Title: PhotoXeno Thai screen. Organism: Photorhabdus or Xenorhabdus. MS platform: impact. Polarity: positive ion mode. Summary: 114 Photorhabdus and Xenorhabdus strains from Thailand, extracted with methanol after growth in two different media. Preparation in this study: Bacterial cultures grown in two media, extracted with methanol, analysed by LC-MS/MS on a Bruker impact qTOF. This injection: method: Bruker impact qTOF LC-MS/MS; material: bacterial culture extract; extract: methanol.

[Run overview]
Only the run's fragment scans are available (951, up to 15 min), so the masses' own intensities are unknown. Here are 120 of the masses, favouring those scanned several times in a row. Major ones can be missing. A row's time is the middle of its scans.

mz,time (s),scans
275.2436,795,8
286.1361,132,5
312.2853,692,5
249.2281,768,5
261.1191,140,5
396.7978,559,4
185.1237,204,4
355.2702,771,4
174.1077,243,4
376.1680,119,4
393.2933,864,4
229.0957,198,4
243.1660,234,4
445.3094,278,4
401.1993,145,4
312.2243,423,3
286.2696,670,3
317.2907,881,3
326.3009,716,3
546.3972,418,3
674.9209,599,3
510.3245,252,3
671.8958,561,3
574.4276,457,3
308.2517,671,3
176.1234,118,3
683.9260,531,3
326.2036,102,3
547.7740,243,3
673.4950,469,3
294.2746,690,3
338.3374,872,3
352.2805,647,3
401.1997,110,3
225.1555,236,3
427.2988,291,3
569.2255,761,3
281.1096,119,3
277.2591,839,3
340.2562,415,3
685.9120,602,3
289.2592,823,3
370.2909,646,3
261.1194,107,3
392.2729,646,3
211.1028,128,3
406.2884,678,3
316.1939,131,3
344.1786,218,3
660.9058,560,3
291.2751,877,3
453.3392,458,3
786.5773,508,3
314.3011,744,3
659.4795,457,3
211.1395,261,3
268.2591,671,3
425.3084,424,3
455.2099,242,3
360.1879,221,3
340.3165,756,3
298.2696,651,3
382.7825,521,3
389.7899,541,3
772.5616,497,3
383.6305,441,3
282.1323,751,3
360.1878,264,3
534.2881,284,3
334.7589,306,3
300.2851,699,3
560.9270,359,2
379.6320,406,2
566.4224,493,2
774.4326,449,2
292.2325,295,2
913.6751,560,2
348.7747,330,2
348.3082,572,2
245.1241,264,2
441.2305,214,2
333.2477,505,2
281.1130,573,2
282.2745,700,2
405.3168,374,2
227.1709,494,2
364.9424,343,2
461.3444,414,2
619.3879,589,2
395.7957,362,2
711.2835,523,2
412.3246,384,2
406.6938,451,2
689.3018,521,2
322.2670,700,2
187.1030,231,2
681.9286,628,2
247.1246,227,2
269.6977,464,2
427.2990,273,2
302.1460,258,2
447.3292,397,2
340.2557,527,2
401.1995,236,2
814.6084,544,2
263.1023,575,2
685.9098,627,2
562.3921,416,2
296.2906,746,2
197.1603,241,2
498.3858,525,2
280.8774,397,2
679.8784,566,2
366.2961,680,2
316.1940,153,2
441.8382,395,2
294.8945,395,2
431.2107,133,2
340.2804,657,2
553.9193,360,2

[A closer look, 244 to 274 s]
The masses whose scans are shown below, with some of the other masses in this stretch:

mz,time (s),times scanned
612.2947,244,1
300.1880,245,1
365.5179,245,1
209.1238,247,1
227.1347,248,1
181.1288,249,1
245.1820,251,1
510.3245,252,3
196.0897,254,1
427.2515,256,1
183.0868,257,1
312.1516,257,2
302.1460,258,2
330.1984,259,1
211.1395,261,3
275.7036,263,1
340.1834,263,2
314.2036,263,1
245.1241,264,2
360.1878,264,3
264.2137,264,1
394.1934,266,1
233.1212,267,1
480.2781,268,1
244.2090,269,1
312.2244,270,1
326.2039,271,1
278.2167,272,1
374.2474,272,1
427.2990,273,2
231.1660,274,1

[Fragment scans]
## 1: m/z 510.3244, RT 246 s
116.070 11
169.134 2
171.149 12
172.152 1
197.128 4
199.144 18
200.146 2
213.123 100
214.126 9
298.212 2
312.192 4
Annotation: [M+H]+ of C25H43N5O6; probably CC(C)C(N)C(=O)NC(C(=O)NC(C(=O)N1CCCC1C(=O)N1CCCC1C(=O)O)C(C)C)C(C)C or a near isomer.
Fragment ions: m/z 312.192 C15H26N3O4+; m/z 213.123 C10H17N2O3+; m/z 199.144 C10H19N2O2+; m/z 171.149 C9H19N2O+; m/z 116.070 C5H10NO2+

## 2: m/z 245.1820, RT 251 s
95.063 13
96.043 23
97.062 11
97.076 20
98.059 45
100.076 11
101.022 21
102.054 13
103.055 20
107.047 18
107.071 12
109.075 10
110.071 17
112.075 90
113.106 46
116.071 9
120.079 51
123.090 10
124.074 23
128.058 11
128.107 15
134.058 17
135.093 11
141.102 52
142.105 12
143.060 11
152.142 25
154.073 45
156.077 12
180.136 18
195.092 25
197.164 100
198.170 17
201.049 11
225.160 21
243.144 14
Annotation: Low-mass fragments fit 113.106 C6H13N2+, 97.076 C5H9N2+. Tentative formulas, best first: C12H25N2O3+ 0.17. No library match.

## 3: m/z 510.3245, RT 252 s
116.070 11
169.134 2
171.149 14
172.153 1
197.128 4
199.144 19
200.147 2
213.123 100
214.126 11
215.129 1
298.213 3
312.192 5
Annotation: [M+H]+ of C25H43N5O6; probably CC(C)C(N)C(=O)NC(C(=O)NC(C(=O)N1CCCC1C(=O)N1CCCC1C(=O)O)C(C)C)C(C)C or a near isomer.
Fragment ions: m/z 312.192 C15H26N3O4+; m/z 213.123 C10H17N2O3+; m/z 199.144 C10H19N2O2+; m/z 171.149 C9H19N2O+; m/z 116.070 C5H10NO2+

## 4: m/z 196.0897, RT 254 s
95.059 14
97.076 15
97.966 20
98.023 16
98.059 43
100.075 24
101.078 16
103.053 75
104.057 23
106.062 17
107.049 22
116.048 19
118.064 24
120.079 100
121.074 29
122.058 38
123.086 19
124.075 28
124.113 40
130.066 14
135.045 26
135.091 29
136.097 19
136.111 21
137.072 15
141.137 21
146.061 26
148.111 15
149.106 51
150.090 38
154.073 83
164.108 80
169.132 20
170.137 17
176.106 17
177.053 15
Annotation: No formula scored well. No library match.

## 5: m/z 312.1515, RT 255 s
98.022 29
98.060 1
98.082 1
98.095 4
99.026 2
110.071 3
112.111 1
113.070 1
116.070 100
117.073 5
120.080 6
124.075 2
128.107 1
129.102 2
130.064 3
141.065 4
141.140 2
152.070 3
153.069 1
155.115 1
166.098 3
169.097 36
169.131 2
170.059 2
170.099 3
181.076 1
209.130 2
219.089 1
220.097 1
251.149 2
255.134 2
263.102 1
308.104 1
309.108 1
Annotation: Likely formula C14H21N3O5 ([M+H]+, ion C14H22N3O5+).
Fragment ions: m/z 169.097 C8H13N2O2+; m/z 120.080 C8H10N+; m/z 116.070 C5H10NO2+; m/z 98.022 C4H4NO2+

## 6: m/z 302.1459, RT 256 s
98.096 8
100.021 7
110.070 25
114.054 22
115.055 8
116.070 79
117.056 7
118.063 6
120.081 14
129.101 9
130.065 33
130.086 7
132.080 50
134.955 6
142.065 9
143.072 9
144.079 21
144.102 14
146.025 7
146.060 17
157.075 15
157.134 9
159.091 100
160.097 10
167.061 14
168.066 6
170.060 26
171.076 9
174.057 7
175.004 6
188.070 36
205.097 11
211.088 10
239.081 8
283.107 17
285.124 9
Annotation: [M+H]+ of C16H19N3O3; a weak lead is trp-pro, NC(Cc1c[nH]c2ccccc12)C(=O)N1CCCC1C(=O)O or something close to it. A better scan would help confirm this.
Fragment ions: m/z 285.124 C16H17N2O3+ (loss of NH3); m/z 239.081 C14H11N2O2+; m/z 205.097 C11H13N2O2+ (loss of C5H7NO); m/z 188.070 C11H10NO2+; m/z 171.076 C7H11N2O3+; m/z 170.060 C11H8NO+; m/z 167.061 C11H7N2+; m/z 159.091 C10H11N2+; m/z 157.075 C10H9N2+; m/z 146.060 C9H8NO+; m/z 144.102 C7H14NO2+; m/z 144.079 C10H10N+; m/z 142.065 C10H8N+; m/z 132.080 C9H10N+; m/z 130.086 C6H12NO2+; m/z 130.065 C9H8N+; m/z 120.081 C8H10N+; m/z 118.063 C8H8N+; m/z 116.070 C5H10NO2+; m/z 114.054 C5H8NO2+; m/z 110.070 C5H8N3+; m/z 98.096 C6H12N+

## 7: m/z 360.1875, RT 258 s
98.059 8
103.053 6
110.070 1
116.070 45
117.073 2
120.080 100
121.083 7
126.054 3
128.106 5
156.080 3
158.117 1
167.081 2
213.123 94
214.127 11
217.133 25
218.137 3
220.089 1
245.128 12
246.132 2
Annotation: [M+H]+ of C19H25N3O4; probably Phe-Pro-Pro, NC(Cc1ccccc1)C(=O)N1CCCC1C(=O)N1CCCC1C(=O)O or a near isomer. Likely class: Polypeptides.
Fragment ions: m/z 245.128 C14H17N2O2+; m/z 217.133 C13H17N2O+; m/z 213.123 C10H17N2O3+; m/z 128.106 C7H14NO+; m/z 120.080 C8H10N+; m/z 116.070 C5H10NO2+; m/z 103.053 C8H7+; m/z 98.059 C5H8NO+

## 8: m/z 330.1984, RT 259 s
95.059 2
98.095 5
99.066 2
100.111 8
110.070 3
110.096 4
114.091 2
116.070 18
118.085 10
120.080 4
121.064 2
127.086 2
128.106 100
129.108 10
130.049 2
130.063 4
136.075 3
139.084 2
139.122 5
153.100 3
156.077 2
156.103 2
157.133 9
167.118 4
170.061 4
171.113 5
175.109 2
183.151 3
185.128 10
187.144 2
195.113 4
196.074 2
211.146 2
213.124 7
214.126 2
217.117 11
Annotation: Best ion formula, uncertain: C15H28N3O5+.
Fragment ions: m/z 217.117 C9H17N2O4+; m/z 213.124 C10H17N2O3+; m/z 185.128 C9H17N2O2+; m/z 171.113 C8H15N2O2+; m/z 157.133 C8H17N2O+; m/z 139.122 C8H15N2+; m/z 130.063 C9H8N+; m/z 128.106 C7H14NO+; m/z 120.080 C8H10N+; m/z 118.085 C5H12NO2+; m/z 116.070 C5H10NO2+; m/z 100.111 C6H14N+; m/z 98.095 C6H12N+

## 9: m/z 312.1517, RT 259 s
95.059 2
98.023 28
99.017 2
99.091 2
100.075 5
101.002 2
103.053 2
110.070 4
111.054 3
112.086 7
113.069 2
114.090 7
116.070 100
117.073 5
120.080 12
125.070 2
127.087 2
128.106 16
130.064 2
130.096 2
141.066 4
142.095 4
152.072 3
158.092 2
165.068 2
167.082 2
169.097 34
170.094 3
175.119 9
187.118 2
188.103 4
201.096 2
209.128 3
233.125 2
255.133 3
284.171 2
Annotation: Likely formula C14H21N3O5 ([M+H]+, ion C14H22N3O5+). Likely class: Carboxylic acids and derivatives.
Fragment ions: m/z 169.097 C8H13N2O2+; m/z 128.106 C7H14NO+; m/z 120.080 C8H10N+; m/z 116.070 C5H10NO2+; m/z 114.090 C6H12NO+; m/z 112.086 C5H10N3+; m/z 100.075 C5H10NO+; m/z 98.023 C4H4NO2+

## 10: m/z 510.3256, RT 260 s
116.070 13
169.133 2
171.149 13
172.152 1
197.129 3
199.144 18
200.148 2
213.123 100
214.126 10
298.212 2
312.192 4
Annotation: [M+H]+ of C25H43N5O6; probably CC(C)C(N)C(=O)NC(C(=O)NC(C(=O)N1CCCC1C(=O)N1CCCC1C(=O)O)C(C)C)C(C)C or a near isomer.
Fragment ions: m/z 312.192 C15H26N3O4+; m/z 213.123 C10H17N2O3+; m/z 199.144 C10H19N2O2+; m/z 171.149 C9H19N2O+; m/z 116.070 C5H10NO2+

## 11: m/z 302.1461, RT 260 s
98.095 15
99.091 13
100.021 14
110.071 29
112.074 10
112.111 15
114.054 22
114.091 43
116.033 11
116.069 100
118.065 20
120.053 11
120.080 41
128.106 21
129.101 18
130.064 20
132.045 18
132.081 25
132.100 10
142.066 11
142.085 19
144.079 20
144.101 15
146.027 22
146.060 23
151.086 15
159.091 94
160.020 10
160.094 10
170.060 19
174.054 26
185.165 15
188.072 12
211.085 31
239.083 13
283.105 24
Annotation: [M+H]+ of C16H19N3O3; a weak lead is trp-pro, NC(Cc1c[nH]c2ccccc12)C(=O)N1CCCC1C(=O)O or something close to it.
Fragment ions: m/z 211.085 C13H11N2O+ (loss of C3H9NO2); m/z 174.054 C10H8NO2+; m/z 170.060 C11H8NO+; m/z 159.091 C10H11N2+; m/z 151.086 C8H11N2O+; m/z 146.060 C9H8NO+; m/z 144.101 C7H14NO2+; m/z 144.079 C10H10N+; m/z 142.085 C7H12NO2+; m/z 142.066 C10H8N+; m/z 132.100 C6H14NO2+; m/z 132.081 C9H10N+; m/z 132.045 C8H6NO+; m/z 130.064 C9H8N+; m/z 128.106 C7H14NO+; m/z 120.080 C8H10N+; m/z 120.053 C6H6N3+; m/z 118.065 C8H8N+; m/z 116.069 C5H10NO2+; m/z 116.033 C4H6NO3+; m/z 114.091 C6H12NO+; m/z 114.054 C5H8NO2+; m/z 112.111 C7H14N+; m/z 112.074 C6H10NO+; m/z 110.071 C5H8N3+; m/z 99.091 C5H11N2+; m/z 98.095 C6H12N+
Ranked candidates for C16H19N3O3 [M+H]+: trp-pro, NC(Cc1c[nH]c2ccccc12)C(=O)N1CCCC1C(=O)O 43%; NC(Cc1cc2ccccc2[nH]1)C(=O)N1CCCC1C(=O)O 3%; none of these 54%

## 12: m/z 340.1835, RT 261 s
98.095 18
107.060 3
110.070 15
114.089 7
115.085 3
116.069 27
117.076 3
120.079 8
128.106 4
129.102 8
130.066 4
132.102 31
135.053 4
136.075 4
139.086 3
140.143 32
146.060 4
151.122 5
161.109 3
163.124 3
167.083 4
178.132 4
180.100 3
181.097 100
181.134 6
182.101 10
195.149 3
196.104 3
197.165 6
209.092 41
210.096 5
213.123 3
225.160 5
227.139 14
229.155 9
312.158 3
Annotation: Likely formula C16H25N3O5 ([M+H]+, ion C16H26N3O5+). A better scan would help confirm this.
Fragment ions: m/z 229.155 C11H21N2O3+; m/z 227.139 C11H19N2O3+; m/z 225.160 C12H21N2O2+; m/z 209.092 C10H13N2O3+; m/z 197.165 C11H21N2O+; m/z 181.134 C10H17N2O+; m/z 181.097 C9H13N2O2+; m/z 178.132 C10H16N3+; m/z 167.083 C13H11+; m/z 151.122 C9H15N2+; m/z 140.143 C9H18N+; m/z 136.075 C8H10NO+; m/z 132.102 C6H14NO2+; m/z 120.079 C8H10N+; m/z 116.069 C5H10NO2+; m/z 114.089 C6H12NO+; m/z 110.070 C5H8N3+; m/z 98.095 C6H12N+

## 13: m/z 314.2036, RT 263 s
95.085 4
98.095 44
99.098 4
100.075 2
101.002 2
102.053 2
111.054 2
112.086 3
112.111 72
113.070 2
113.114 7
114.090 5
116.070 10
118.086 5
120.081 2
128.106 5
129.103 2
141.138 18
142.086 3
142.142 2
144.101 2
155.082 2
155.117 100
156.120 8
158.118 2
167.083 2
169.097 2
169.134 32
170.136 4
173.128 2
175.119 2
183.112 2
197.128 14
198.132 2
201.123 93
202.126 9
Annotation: Likely formula C15H27N3O4 ([M+H]+, ion C15H28N3O4+).
Fragment ions: m/z 201.123 C9H17N2O3+; m/z 197.128 C10H17N2O2+; m/z 169.134 C9H17N2O+; m/z 155.117 C8H15N2O+; m/z 141.138 C8H17N2+; m/z 128.106 C7H14NO+; m/z 118.086 C5H12NO2+; m/z 116.070 C5H10NO2+; m/z 114.090 C6H12NO+; m/z 112.111 C7H14N+; m/z 98.095 C6H12N+

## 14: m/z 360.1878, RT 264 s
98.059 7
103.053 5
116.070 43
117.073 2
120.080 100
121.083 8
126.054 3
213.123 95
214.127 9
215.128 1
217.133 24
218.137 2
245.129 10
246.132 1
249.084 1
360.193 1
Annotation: [M+H]+ of C19H25N3O4; probably Phe-Pro-Pro, NC(Cc1ccccc1)C(=O)N1CCCC1C(=O)N1CCCC1C(=O)O or a near isomer.
Fragment ions: m/z 360.193 precursor; m/z 245.129 C14H17N2O2+; m/z 217.133 C13H17N2O+; m/z 213.123 C10H17N2O3+; m/z 120.080 C8H10N+; m/z 116.070 C5H10NO2+; m/z 103.053 C8H7+; m/z 98.059 C5H8NO+

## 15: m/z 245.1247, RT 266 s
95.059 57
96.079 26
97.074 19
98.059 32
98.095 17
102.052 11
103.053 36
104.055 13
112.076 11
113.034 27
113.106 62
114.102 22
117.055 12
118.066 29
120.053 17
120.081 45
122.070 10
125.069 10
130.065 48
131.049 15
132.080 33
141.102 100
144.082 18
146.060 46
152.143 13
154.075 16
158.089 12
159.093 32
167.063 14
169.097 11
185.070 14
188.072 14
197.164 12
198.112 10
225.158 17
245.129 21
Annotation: Likely formula C14H16N2O2 ([M+H]+, ion C14H17N2O2+).
Fragment ions: m/z 245.129 precursor; m/z 185.070 C11H9N2O+ (loss of C3H8O); m/z 169.097 C8H13N2O2+ (loss of C6H4); m/z 159.093 C10H11N2+ (loss of C4H6O2); m/z 146.060 C9H8NO+ (loss of C5H9NO); m/z 144.082 C10H10N+; m/z 141.102 C7H13N2O+; m/z 132.080 C9H10N+; m/z 131.049 C9H7O+; m/z 130.065 C9H8N+; m/z 125.069 C6H9N2O+; m/z 120.081 C8H10N+; m/z 118.066 C8H8N+; m/z 113.106 C6H13N2+; m/z 113.034 C4H5N2O2+; m/z 112.076 C6H10NO+; m/z 103.053 C8H7+; m/z 98.095 C6H12N+; m/z 98.059 C5H8NO+; m/z 97.074 C5H9N2+; m/z 96.079 C6H10N+; m/z 95.059 C5H7N2+

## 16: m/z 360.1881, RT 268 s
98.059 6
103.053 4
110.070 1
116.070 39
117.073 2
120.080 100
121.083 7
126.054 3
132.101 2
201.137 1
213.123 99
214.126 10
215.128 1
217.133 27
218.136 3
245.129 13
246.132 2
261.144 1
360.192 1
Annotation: [M+H]+ of C19H25N3O4; probably Phe-Pro-Pro, NC(Cc1ccccc1)C(=O)N1CCCC1C(=O)N1CCCC1C(=O)O or a near isomer. Likely class: Polypeptides.
Fragment ions: m/z 360.192 precursor; m/z 245.129 C14H17N2O2+; m/z 217.133 C13H17N2O+; m/z 213.123 C10H17N2O3+; m/z 120.080 C8H10N+; m/z 116.070 C5H10NO2+; m/z 98.059 C5H8NO+

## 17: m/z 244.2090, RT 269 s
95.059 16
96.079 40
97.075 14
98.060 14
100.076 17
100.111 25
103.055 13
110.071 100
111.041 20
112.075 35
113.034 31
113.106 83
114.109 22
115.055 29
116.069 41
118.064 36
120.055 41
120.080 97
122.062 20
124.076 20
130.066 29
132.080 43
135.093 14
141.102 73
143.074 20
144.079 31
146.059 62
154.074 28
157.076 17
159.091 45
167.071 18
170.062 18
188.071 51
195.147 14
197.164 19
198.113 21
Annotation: Low-mass fragments fit 113.106 C6H13N2+, 100.111 C6H14N+. No formula scored well. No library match.

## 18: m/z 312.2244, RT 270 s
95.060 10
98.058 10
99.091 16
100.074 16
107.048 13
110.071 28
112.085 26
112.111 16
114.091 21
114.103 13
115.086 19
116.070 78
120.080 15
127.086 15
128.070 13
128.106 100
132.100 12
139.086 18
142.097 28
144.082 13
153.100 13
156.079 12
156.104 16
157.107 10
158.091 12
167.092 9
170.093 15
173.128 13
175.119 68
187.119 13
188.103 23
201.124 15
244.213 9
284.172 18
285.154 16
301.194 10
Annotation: Low-mass fragments fit 116.070 C5H10NO2+, 115.086 C5H11N2O+, 112.111 C7H14N+, 99.091 C5H11N2+. Tentative formulas, best first: C16H30N3O3+ 0.11. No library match.

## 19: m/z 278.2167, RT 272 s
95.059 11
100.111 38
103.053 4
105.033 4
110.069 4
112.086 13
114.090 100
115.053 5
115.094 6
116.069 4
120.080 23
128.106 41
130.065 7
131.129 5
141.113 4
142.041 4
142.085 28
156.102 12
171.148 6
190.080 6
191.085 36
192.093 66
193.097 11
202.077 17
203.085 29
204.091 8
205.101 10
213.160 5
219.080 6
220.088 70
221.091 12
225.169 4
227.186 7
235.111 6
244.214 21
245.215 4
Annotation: Low-mass fragments fit 131.129 C5H15N4+, 100.111 C6H14N+. No formula scored well. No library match.

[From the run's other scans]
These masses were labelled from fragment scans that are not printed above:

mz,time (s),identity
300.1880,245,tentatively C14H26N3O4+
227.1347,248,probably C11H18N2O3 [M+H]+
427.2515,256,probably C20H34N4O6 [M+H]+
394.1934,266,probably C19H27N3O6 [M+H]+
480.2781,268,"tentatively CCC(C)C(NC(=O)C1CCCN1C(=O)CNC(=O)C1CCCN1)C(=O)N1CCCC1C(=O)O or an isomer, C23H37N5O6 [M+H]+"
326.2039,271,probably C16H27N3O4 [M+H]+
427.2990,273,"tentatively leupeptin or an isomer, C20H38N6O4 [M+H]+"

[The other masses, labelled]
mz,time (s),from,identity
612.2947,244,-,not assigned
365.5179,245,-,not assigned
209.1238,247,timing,probably [M+H-H2O]+ of the molecule that gives 227.1347 (C11H18N2O3)
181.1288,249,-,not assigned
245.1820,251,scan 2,not assigned
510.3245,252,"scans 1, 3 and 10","likely CC(C)C(N)C(=O)NC(C(=O)NC(C(=O)N1CCCC1C(=O)N1CCCC1C(=O)O)C(C)C)C(C)C or an isomer, C25H43N5O6 [M+H]+"
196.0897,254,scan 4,not assigned
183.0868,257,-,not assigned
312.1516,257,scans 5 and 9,probably C14H21N3O5 [M+H]+
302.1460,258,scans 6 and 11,"tentatively trp-pro or an isomer, C16H19N3O3 [M+H]+"
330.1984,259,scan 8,tentatively C15H28N3O5+
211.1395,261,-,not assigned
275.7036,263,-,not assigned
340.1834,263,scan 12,probably C16H25N3O5 [M+H]+
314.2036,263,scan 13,probably C15H27N3O4 [M+H]+
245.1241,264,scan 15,probably C14H16N2O2 [M+H]+
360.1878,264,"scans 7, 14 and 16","likely Phe-Pro-Pro or an isomer, C19H25N3O4 [M+H]+"
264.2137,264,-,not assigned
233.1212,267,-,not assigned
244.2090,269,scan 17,not assigned
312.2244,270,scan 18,not assigned
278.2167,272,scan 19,not assigned
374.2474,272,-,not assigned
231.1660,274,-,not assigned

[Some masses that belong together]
- At 248 s, 2 masses probably come from one molecule, C11H18N2O3: 227.1347 [M+H]+ and 209.1238 [M+H-H2O]+.